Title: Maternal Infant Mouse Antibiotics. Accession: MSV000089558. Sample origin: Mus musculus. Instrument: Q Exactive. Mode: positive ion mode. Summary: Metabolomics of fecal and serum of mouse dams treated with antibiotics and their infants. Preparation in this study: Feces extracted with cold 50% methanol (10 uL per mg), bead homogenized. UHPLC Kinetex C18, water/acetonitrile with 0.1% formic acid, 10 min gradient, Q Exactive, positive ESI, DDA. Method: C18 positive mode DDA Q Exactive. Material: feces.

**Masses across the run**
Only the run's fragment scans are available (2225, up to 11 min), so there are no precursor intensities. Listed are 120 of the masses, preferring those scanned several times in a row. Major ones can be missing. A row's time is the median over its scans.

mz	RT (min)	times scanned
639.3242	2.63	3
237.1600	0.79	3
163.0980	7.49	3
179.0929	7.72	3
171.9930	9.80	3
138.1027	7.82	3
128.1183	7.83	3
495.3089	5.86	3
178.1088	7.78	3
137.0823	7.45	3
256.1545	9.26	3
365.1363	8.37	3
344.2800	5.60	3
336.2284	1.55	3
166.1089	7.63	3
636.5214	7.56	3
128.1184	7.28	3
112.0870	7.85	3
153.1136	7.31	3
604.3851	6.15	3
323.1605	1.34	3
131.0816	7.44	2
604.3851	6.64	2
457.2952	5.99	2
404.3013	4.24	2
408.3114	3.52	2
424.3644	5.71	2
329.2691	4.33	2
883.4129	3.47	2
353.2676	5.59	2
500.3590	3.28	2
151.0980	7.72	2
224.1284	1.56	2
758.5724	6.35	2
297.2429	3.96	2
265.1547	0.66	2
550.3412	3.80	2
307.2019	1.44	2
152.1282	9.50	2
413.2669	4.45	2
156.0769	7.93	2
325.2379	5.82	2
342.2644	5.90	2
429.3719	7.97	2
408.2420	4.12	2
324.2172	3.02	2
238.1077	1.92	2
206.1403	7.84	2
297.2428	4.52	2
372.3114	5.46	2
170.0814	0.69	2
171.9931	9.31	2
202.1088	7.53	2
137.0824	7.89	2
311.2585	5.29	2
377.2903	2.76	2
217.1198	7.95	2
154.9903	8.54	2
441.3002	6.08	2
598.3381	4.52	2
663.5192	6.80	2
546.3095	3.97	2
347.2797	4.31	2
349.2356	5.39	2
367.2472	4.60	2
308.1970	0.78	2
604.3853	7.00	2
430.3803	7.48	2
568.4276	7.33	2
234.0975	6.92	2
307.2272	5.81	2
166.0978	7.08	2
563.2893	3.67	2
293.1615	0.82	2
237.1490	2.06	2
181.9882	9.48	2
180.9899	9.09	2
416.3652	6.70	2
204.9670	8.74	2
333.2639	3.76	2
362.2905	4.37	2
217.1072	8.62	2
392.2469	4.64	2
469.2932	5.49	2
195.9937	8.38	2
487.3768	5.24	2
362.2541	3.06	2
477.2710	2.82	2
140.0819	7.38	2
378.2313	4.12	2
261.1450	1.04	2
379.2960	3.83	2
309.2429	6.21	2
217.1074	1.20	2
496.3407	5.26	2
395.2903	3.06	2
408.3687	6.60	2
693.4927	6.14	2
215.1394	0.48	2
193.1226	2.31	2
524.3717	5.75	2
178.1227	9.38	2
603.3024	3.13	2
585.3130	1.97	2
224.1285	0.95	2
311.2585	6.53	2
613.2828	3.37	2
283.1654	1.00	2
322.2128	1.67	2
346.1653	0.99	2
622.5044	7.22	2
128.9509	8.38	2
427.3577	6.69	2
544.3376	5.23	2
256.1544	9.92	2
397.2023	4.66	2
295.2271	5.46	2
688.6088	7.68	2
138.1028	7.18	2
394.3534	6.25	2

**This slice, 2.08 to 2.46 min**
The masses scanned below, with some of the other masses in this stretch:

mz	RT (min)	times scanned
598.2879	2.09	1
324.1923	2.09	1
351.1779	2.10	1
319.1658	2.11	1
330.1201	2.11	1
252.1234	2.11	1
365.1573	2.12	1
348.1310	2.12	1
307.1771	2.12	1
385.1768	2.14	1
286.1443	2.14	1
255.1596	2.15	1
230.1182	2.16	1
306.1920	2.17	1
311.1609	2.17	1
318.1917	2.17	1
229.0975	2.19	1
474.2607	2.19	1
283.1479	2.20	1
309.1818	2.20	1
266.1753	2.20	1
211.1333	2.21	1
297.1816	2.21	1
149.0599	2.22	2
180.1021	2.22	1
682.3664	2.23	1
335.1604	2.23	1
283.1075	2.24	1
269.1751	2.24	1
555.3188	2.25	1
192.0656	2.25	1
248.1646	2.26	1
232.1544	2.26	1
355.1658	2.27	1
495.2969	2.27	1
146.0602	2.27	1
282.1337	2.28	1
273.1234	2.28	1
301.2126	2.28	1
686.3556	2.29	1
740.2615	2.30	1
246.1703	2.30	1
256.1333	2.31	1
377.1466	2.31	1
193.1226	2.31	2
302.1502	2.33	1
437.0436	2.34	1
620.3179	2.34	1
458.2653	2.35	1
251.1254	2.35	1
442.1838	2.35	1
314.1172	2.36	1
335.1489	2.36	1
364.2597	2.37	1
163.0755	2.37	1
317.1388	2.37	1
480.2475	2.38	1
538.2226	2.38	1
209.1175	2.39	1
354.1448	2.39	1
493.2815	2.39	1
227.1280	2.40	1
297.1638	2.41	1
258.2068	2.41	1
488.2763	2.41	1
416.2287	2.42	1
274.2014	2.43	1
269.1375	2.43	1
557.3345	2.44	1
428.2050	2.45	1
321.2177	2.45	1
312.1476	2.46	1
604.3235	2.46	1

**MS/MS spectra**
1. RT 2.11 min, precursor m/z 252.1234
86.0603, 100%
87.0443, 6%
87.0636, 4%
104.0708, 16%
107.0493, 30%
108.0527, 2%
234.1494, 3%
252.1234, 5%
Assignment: C13H18NO4+; most likely C13H17NO4 as [M+H]+. No structure assigned. Likely class: Carboxylic acids and derivatives.
Assigned peaks: 86.0603 = C4H8NO+; 87.0443 = C4H7O2+; 104.0708 = C4H10NO2+; 107.0493 = C7H7O+; 252.1234 = precursor
Chance of each structure for C13H17NO4 [M+H]+: O=C(O)CCCNC(=O)CCc1ccc(O)cc1 (in silico) 0.21; other 0.79

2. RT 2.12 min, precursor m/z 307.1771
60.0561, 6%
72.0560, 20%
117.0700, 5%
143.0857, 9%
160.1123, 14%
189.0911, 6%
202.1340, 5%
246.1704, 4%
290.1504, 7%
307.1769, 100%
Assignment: Ion formula probably C15H23N4O3+.
Assigned peaks: 117.0700 = C9H9+; 143.0857 = C11H11+; 160.1123 = C11H14N+; 189.0911 = C12H13O2+; 202.1340 = C12H16N3+; 290.1504 = C15H20N3O3+; 307.1769 = precursor

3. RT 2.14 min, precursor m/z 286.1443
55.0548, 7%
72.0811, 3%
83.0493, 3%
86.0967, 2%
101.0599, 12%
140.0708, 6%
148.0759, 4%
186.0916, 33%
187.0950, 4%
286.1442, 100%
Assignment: Ion formula C17H20NO3+; adduct and structure open.
Assigned peaks: 55.0548 = C4H7+; 72.0811 = C4H10N+; 83.0493 = C5H7O+; 86.0967 = C5H12N+; 101.0599 = C5H9O2+; 140.0708 = C7H10NO2+; 148.0759 = C9H10NO+; 186.0916 = C12H12NO+; 286.1442 = precursor

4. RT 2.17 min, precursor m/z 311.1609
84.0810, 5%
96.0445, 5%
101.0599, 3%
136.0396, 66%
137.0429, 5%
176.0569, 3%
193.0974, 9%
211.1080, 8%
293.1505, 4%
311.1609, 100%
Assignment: Ion C15H23N2O5+; neutral C15H22N2O5, RDBE 6; structure open.
Assigned peaks: 84.0810 = C5H10N+; 96.0445 = C5H6NO+; 101.0599 = C5H9O2+; 136.0396 = C7H6NO2+; 193.0974 = C10H13N2O2+; 211.1080 = C10H15N2O3+; 293.1505 = C15H21N2O4+; 311.1609 = precursor

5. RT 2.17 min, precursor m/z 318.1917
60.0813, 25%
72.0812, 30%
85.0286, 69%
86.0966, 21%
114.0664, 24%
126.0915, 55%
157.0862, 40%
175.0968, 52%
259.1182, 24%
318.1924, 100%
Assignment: Lipid: CAR 8:1;O2 (C15H27NO6, [M+H]+). Only the carbons, unsaturation and extra oxygens of the chain are known.
Assigned peaks: 60.0813 = C3H10N+; 72.0812 = C4H10N+; 85.0286 = C4H5O2+; 86.0966 = C5H12N+; 126.0915 = C7H12NO+; 157.0862 = C8H13O3+; 175.0968 = C8H15O4+; 259.1182 = C12H19O6+; 318.1924 = precursor

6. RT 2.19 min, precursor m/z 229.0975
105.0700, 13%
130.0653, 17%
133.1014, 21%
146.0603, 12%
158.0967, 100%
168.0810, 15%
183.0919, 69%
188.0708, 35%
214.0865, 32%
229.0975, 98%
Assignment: Ion formula C13H13N2O2+; adduct and structure open.
Assigned peaks: 105.0700 = C8H9+; 130.0653 = C9H8N+; 133.1014 = C10H13+; 146.0603 = C9H8NO+; 158.0967 = C11H12N+; 168.0810 = C12H10N+; 183.0919 = C12H11N2+; 188.0708 = C11H10NO2+; 229.0975 = precursor

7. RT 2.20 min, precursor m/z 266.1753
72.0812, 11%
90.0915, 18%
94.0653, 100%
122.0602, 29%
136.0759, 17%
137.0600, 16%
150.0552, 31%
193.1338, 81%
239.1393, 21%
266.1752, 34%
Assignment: Ion formula C15H24NO3+; adduct and structure open.
Assigned peaks: 72.0812 = C4H10N+; 90.0915 = C4H12NO+; 94.0653 = C6H8N+; 122.0602 = C7H8NO+; 136.0759 = C8H10NO+; 137.0600 = C8H9O2+; 150.0552 = C8H8NO2+; 266.1752 = precursor

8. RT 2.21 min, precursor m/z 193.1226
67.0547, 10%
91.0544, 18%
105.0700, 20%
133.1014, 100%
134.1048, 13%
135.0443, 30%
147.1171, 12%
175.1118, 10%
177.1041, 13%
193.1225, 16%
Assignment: Ion formula C12H17O2+; adduct and structure open.
Assigned peaks: 67.0547 = C5H7+; 91.0544 = C7H7+; 105.0700 = C8H9+; 133.1014 = C10H13+; 135.0443 = C8H7O2+; 147.1171 = C11H15+; 175.1118 = C12H15O+; 193.1225 = precursor
Chance of each structure for C12H16O2 [M+H]+: CC(=O)OC1CC2CC1C1CC=CC21 0.11; C=C(C)C1C=CC2(C)OC(=O)CC2C1 0.06; other 0.83

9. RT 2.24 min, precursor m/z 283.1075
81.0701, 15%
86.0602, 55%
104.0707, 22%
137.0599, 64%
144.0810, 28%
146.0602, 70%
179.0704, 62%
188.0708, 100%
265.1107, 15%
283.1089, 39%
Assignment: By mass alone: 144.0810 C10H10N+, 137.0599 C8H9O2+, 104.0707 C4H10NO2+, 86.0602 C4H8NO+, 81.0701 C6H9+. Candidate ion formulas, none certain: C16H15N2O3+ 0.20.

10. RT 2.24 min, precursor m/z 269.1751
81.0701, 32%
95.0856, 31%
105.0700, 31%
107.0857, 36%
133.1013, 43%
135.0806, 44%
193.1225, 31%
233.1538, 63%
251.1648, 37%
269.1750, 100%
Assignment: Precursor ion composition C15H25O4+; no structure assigned.
Assigned peaks: 81.0701 = C6H9+; 95.0856 = C7H11+; 105.0700 = C8H9+; 107.0857 = C8H11+; 133.1013 = C10H13+; 135.0806 = C9H11O+; 193.1225 = C12H17O2+; 233.1538 = C15H21O2+; 251.1648 = C15H23O3+; 269.1750 = precursor

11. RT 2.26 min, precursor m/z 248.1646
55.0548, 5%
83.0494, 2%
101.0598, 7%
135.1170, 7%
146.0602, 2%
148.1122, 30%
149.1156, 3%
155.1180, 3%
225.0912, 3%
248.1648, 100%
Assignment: Ion formula C15H22NO2+; adduct and structure open.
Assigned peaks: 55.0548 = C4H7+; 83.0494 = C5H7O+; 101.0598 = C5H9O2+; 135.1170 = C10H15+; 146.0602 = C9H8NO+; 148.1122 = C10H14N+; 248.1648 = precursor

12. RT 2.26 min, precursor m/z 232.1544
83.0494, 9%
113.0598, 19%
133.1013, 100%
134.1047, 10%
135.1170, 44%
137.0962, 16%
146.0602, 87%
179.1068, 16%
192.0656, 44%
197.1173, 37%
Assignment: C11H22NO4+; most likely C11H18O4 as [M+NH4]+. No structure assigned.
Assigned peaks: 83.0494 = C5H7O+; 113.0598 = C6H9O2+; 133.1013 = C10H13+; 135.1170 = C10H15+; 137.0962 = C9H13O+; 179.1068 = C11H15O2+; 197.1173 = C11H17O3+

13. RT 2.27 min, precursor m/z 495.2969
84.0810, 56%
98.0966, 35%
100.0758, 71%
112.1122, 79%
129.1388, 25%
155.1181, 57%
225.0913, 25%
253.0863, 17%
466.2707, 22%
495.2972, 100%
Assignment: C28H39N4O4+; most likely C28H38N4O4 as [M+H]+. No structure assigned. Likely class: Macrolactams.
Assigned peaks: 84.0810 = C5H10N+; 98.0966 = C6H12N+; 100.0758 = C5H10NO+; 112.1122 = C7H14N+; 129.1388 = C7H17N2+; 155.1181 = C8H15N2O+; 225.0913 = C15H13O2+; 253.0863 = C16H13O3+; 466.2707 = C27H36N3O4+; 495.2972 = precursor
Chance of each structure for C28H38N4O4 [M+H]+: O=C1CC2NCCCNCCCCN(CCCN1)C(=O)CCc1ccc(O)c(c1)Oc1ccc2cc1 (in silico) 0.17; O=C1CC2NCCCNCCCCN(CCCN1)C(=O)C(Cc1ccc(O)cc1)c1cc2ccc1O (in silico) 0.03; other 0.80

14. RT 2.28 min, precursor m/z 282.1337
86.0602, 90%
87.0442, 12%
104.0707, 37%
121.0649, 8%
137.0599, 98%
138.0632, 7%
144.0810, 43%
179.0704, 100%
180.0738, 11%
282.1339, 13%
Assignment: C14H20NO5+; most likely C14H19NO5 as [M+H]+. No structure assigned.
Assigned peaks: 86.0602 = C4H8NO+; 87.0442 = C4H7O2+; 104.0707 = C4H10NO2+; 121.0649 = C8H9O+; 137.0599 = C8H9O2+; 144.0810 = C10H10N+; 179.0704 = C10H11O3+; 282.1339 = precursor
Chance of each structure for C14H19NO5 [M+H]+: COc1cc(CCC(=O)NCCCC(=O)O)ccc1O 0.48; other 0.52

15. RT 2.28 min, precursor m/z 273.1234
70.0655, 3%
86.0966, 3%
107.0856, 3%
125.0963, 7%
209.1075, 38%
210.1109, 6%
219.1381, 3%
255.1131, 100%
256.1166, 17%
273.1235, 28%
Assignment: C15H17N2O3+; most likely C15H16N2O3 as [M+H]+. No structure assigned.
Assigned peaks: 125.0963 = C8H13O+; 209.1075 = C14H13N2+; 255.1131 = C15H15N2O2+; 273.1235 = precursor

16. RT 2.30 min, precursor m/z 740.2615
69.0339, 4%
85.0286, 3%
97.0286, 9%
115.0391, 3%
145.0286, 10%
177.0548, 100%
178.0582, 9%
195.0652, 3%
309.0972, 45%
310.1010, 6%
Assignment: C30H46NO20+; most likely C30H42O20 as [M+NH4]+. No structure assigned. Likely class: Cinnamic acids and derivatives.
Assigned peaks: 69.0339 = C4H5O+; 97.0286 = C5H5O2+; 145.0286 = C9H5O2+; 177.0548 = C10H9O3+; 309.0972 = C15H17O7+
Chance of each structure for C30H42O20 [M+NH4]+: COc1cc(C=CC(=O)OCC2OC(OC3C(O)COC(OC4COC(OC5COC(O)C(O)C5O)C(O)C4O)C3O)C(O)C2O)ccc1O 0.09; COc1cc(C=CC(=O)OCC2OC(OC3C(O)COC(OC4COC(O)C(O)C4O)C3O)C(OC3OCC(O)C(O)C3O)C2O)ccc1O 0.07; COc1cc(C=CC(=O)OCC2OC(OC3C(OC4OCC(O)C(O)C4O)COC(OC(CO)C(O)C(O)C=O)C3O)C(O)C2O)ccc1O 0.04; other 0.80

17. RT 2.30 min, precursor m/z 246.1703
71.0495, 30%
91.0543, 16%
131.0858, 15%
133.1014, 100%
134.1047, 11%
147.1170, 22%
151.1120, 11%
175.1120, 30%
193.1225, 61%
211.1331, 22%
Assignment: Ion formula C12H24NO4+; adduct and structure open.
Assigned peaks: 71.0495 = C4H7O+; 91.0543 = C7H7+; 131.0858 = C10H11+; 133.1014 = C10H13+; 147.1170 = C11H15+; 151.1120 = C10H15O+; 175.1120 = C12H15O+; 193.1225 = C12H17O2+; 211.1331 = C12H19O3+

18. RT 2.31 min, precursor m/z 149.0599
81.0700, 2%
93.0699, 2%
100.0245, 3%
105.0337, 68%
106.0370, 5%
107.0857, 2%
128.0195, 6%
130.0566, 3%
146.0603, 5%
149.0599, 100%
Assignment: C9H9O2+; most likely C9H8O2 as [M+H]+. No structure assigned.
Assigned peaks: 105.0337 = C7H5O+; 149.0599 = precursor
Chance of each structure for C9H8O2 [M+H]+: Vinyl benzoate, C=COC(=O)c1ccccc1 0.20; 4,5-dihydrochromen-8-one, O=C1C=CCC2=C1OC=CC2 0.05; other 0.75

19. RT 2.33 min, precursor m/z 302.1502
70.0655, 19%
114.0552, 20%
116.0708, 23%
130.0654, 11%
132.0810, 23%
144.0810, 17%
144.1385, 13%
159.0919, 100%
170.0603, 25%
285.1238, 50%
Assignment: Level 3: C16H19N3O3 | [M+H]+ | trp-pro or isomer | NC(Cc1c[nH]c2ccccc12)C(=O)N1CCCC1C(=O)O. Compound class: Organic acids and derivatives > Carboxylic acids and derivatives.
Assigned peaks: 132.0810 = C9H10N+; 144.0810 = C10H10N+; 159.0919 = C10H11N2+; 170.0603 = C11H8NO+; 285.1238 = C16H17N2O3+

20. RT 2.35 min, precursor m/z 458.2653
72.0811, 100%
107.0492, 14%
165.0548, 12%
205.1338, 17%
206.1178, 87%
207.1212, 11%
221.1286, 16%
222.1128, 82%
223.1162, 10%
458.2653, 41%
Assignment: C25H36N3O5+; most likely C25H35N3O5 as [M+H]+. No structure assigned. Likely class: Phenols.
Assigned peaks: 72.0811 = C4H10N+; 107.0492 = C7H7O+; 165.0548 = C9H9O3+; 205.1338 = C12H17N2O+; 206.1178 = C12H16NO2+; 221.1286 = C12H17N2O2+; 222.1128 = C12H16NO3+; 458.2653 = precursor
Chance of each structure for C25H35N3O5 [M+H]+: NCCCCN(CCCNC(=O)CCc1ccc(O)cc1)C(=O)CCc1ccc(O)c(O)c1 (in silico) 0.10; NCCCCN(CCCNC(=O)CCc1ccc(O)c(O)c1)C(=O)CCc1ccc(O)cc1 (in silico) 0.06; other 0.84

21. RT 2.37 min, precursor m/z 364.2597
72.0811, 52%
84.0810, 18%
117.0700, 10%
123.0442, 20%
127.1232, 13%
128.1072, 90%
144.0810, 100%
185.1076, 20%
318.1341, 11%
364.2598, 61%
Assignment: Ion formula C20H34N3O3+; adduct and structure open.
Assigned peaks: 72.0811 = C4H10N+; 84.0810 = C5H10N+; 117.0700 = C9H9+; 123.0442 = C7H7O2+; 127.1232 = C7H15N2+; 128.1072 = C7H14NO+; 144.0810 = C10H10N+; 185.1076 = C12H13N2+; 364.2598 = precursor

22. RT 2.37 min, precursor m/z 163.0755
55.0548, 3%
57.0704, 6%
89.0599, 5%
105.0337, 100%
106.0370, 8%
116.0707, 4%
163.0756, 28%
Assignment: Ion formula C10H11O2+; adduct and structure open. May be an in-source fragment.
Assigned peaks: 105.0337 = C7H5O+; 163.0756 = precursor

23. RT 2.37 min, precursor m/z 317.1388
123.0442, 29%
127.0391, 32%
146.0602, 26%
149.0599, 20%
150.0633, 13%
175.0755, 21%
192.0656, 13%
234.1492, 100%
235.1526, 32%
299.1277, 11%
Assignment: Ion formula C18H21O5+; adduct and structure open. A better scan would help confirm this. Some main peaks are unassigned, so the spectrum may be mixed.

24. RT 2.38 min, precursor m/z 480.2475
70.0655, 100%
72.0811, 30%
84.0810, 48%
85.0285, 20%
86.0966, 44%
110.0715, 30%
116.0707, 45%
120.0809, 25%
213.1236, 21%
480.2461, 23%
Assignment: Appears at about the same time as scan 20, and the two masses fit one molecule, C25H35N3O5, as [M+H]+ there and [M+Na]+ here. That would make the ion C25H35N3NaO5+.
Assigned peaks: 70.0655 = C4H8N+; 72.0811 = C4H10N+; 84.0810 = C5H10N+; 85.0285 = C4H5O2+; 86.0966 = C5H12N+; 110.0715 = C5H8N3+; 116.0707 = C5H10NO2+; 120.0809 = C8H10N+; 213.1236 = C10H17N2O3+; 480.2461 = precursor

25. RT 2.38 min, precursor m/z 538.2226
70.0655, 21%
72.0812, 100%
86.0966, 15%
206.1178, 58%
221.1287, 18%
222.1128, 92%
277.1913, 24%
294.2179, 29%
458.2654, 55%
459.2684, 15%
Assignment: C25H36N3O8S+; most likely C25H35N3O8S as [M+H]+. No structure assigned.
Assigned peaks: 70.0655 = C4H8N+; 72.0812 = C4H10N+; 86.0966 = C5H12N+; 206.1178 = C12H16NO2+; 221.1287 = C12H17N2O2+; 222.1128 = C12H16NO3+; 277.1913 = C16H25N2O2+; 294.2179 = C16H28N3O2+; 458.2654 = C25H36N3O5+

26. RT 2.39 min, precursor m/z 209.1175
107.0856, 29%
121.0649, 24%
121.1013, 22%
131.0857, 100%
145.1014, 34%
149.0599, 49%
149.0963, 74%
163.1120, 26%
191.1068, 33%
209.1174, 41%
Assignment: Ion formula C12H17O3+; adduct and structure open.
Assigned peaks: 107.0856 = C8H11+; 121.0649 = C8H9O+; 131.0857 = C10H11+; 145.1014 = C11H13+; 149.0599 = C9H9O2+; 149.0963 = C10H13O+; 163.1120 = C11H15O+; 191.1068 = C12H15O2+; 209.1174 = precursor

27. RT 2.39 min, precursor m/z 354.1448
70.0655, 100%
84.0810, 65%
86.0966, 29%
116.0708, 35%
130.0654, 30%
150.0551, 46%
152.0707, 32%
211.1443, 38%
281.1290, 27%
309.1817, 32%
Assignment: C19H20N3O4+; most likely C19H19N3O4 as [M+H]+. No structure assigned. A better scan would help confirm this.
Assigned peaks: 70.0655 = C4H8N+; 84.0810 = C5H10N+; 86.0966 = C5H12N+; 116.0708 = C5H10NO2+; 130.0654 = C9H8N+; 150.0551 = C8H8NO2+; 152.0707 = C8H10NO2+; 281.1290 = C17H17N2O2+
Chance of each structure for C19H19N3O4 [M+H]+: Cc1ncc(CO)c(C2NC(C(=O)O)Cc3c2[nH]c2ccccc32)c1O 0.33; Cc1ncc(CO)c(C=NC(Cc2c[nH]c3ccccc23)C(=O)O)c1O 0.07; other 0.60

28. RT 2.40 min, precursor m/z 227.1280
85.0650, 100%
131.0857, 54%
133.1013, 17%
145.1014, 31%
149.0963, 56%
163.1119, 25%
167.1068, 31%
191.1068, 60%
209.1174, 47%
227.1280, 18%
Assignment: Level 3: C12H18O4 | [M+H]+ | 12-hydroxyjasmonic acid or isomer | O=C(O)CC1CCC(=O)C1CC=CCCO. (Lipids and lipid-like molecules > Fatty Acyls).
Assigned peaks: 85.0650 = C5H9O+; 131.0857 = C10H11+; 145.1014 = C11H13+; 149.0963 = C10H13O+; 163.1119 = C11H15O+; 167.1068 = C10H15O2+; 191.1068 = C12H15O2+; 209.1174 = C12H17O3+; 227.1280 = precursor

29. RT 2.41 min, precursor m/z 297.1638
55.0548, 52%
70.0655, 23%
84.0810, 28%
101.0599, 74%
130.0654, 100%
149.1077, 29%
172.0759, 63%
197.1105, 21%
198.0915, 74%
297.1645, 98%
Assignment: By mass alone: 149.1077 C9H13N2+, 101.0599 C5H9O2+, 84.0810 C5H10N+, 70.0655 C4H8N+.

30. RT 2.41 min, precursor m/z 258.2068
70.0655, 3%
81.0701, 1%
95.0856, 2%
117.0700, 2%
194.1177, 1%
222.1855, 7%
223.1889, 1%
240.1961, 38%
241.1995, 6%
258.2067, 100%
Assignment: Ion formula C14H28NO3+; adduct and structure open.
Assigned peaks: 70.0655 = C4H8N+; 95.0856 = C7H11+; 117.0700 = C9H9+; 222.1855 = C14H24NO+; 240.1961 = C14H26NO2+; 258.2067 = precursor

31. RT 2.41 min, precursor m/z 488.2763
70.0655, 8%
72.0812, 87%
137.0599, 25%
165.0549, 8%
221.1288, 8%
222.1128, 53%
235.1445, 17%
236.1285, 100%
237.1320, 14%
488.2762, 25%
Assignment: Ion formula C26H38N3O6+; adduct and structure open. Likely class: Phenols.
Assigned peaks: 70.0655 = C4H8N+; 72.0812 = C4H10N+; 137.0599 = C8H9O2+; 165.0549 = C9H9O3+; 221.1288 = C12H17N2O2+; 222.1128 = C12H16NO3+; 235.1445 = C13H19N2O2+; 236.1285 = C13H18NO3+; 488.2762 = precursor

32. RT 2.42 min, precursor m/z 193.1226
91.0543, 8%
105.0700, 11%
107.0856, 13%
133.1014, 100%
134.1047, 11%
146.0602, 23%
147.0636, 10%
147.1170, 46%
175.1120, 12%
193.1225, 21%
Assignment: Ion formula C12H17O2+; adduct and structure open.
Assigned peaks: 91.0543 = C7H7+; 105.0700 = C8H9+; 107.0856 = C8H11+; 133.1014 = C10H13+; 147.1170 = C11H15+; 175.1120 = C12H15O+; 193.1225 = precursor

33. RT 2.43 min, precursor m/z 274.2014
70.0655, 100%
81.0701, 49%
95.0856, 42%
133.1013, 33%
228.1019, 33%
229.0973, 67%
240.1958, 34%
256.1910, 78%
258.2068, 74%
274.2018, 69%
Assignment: Ion formula C14H28NO4+; adduct and structure open.
Assigned peaks: 81.0701 = C6H9+; 95.0856 = C7H11+; 133.1013 = C10H13+; 256.1910 = C14H26NO3+; 274.2018 = precursor

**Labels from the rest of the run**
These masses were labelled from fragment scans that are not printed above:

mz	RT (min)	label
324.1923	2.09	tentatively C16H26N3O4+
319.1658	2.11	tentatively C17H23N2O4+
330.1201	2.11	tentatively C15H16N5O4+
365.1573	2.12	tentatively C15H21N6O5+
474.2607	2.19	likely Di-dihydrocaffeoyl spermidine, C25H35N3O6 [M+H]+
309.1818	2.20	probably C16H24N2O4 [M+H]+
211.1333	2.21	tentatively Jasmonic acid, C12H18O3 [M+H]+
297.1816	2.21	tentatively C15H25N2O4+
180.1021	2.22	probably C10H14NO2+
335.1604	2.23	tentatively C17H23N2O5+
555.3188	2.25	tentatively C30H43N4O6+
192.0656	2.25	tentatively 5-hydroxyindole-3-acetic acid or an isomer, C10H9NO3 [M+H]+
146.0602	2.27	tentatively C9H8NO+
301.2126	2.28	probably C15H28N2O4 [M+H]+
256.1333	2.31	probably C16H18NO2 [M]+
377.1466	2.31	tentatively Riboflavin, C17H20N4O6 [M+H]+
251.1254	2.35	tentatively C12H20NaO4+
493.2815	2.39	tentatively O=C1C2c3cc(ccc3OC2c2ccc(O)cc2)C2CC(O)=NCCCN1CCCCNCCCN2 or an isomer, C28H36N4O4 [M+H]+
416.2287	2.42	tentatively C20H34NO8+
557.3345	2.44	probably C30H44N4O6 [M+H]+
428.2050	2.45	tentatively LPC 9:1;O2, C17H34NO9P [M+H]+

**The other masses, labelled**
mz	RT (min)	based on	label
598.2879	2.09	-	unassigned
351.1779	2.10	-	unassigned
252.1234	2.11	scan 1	probably C13H17NO4 [M+H]+
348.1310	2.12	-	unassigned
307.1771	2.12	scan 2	tentatively C15H23N4O3+
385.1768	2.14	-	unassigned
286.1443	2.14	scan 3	C17H20NO3+
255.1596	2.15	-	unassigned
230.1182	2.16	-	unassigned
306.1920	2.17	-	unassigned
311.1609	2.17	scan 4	C15H23N2O5+
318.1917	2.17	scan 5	CAR 8:1;O2, C15H27NO6 [M+H]+
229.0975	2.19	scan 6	C13H13N2O2+
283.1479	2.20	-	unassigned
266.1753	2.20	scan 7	C15H24NO3+
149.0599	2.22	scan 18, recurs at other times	probably C9H8O2 [M+H]+ (perhaps background, or a peak's tail)
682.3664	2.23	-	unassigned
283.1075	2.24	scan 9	unassigned
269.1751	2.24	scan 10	C15H25O4+
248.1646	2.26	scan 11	C15H22NO2+
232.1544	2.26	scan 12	probably C11H18O4 [M+NH4]+
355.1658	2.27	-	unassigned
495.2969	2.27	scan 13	probably C28H38N4O4 [M+H]+
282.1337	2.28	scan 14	probably C14H19NO5 [M+H]+
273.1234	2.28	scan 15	probably C15H16N2O3 [M+H]+
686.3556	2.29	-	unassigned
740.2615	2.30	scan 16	probably C30H42O20 [M+NH4]+
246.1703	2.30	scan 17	C12H24NO4+
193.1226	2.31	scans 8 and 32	C12H17O2+
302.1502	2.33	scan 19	tentatively trp-pro or an isomer, C16H19N3O3 [M+H]+
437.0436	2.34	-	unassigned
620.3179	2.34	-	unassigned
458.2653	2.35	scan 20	probably C25H35N3O5 [M+H]+
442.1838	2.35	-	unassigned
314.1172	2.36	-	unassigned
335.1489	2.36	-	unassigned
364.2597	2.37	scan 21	C20H34N3O3+
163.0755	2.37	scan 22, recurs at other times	C10H11O2+ (perhaps background, or a peak's tail)
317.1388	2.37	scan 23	probably C18H21O5+ (the spectrum may be mixed)
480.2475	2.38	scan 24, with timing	probably [M+Na]+ of the molecule that gives 458.2653 (C25H35N3O5)
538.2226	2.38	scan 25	probably C25H35N3O8S [M+H]+
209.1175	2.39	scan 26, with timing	probably [M+H-H2O]+ of the molecule that gives 227.1280 (tentatively 12-hydroxyjasmonic acid or an isomer)
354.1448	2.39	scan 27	probably C19H19N3O4 [M+H]+
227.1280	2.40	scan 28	tentatively 12-hydroxyjasmonic acid or an isomer, C12H18O4 [M+H]+
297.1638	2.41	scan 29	unassigned
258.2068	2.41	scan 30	C14H28NO3+
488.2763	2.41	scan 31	C26H38N3O6+
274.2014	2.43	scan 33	C14H28NO4+
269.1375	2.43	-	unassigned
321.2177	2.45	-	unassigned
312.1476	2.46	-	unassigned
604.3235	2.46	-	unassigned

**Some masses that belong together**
- At 2.35 min, 2 masses probably come from one molecule, C25H35N3O5: 458.2653 [M+H]+ and 480.2475 [M+Na]+.
- At 2.40 min, 2 masses probably come from one molecule, tentatively 12-hydroxyjasmonic acid or an isomer (C12H18O4): 227.1280 [M+H]+ and 209.1175 [M+H-H2O]+.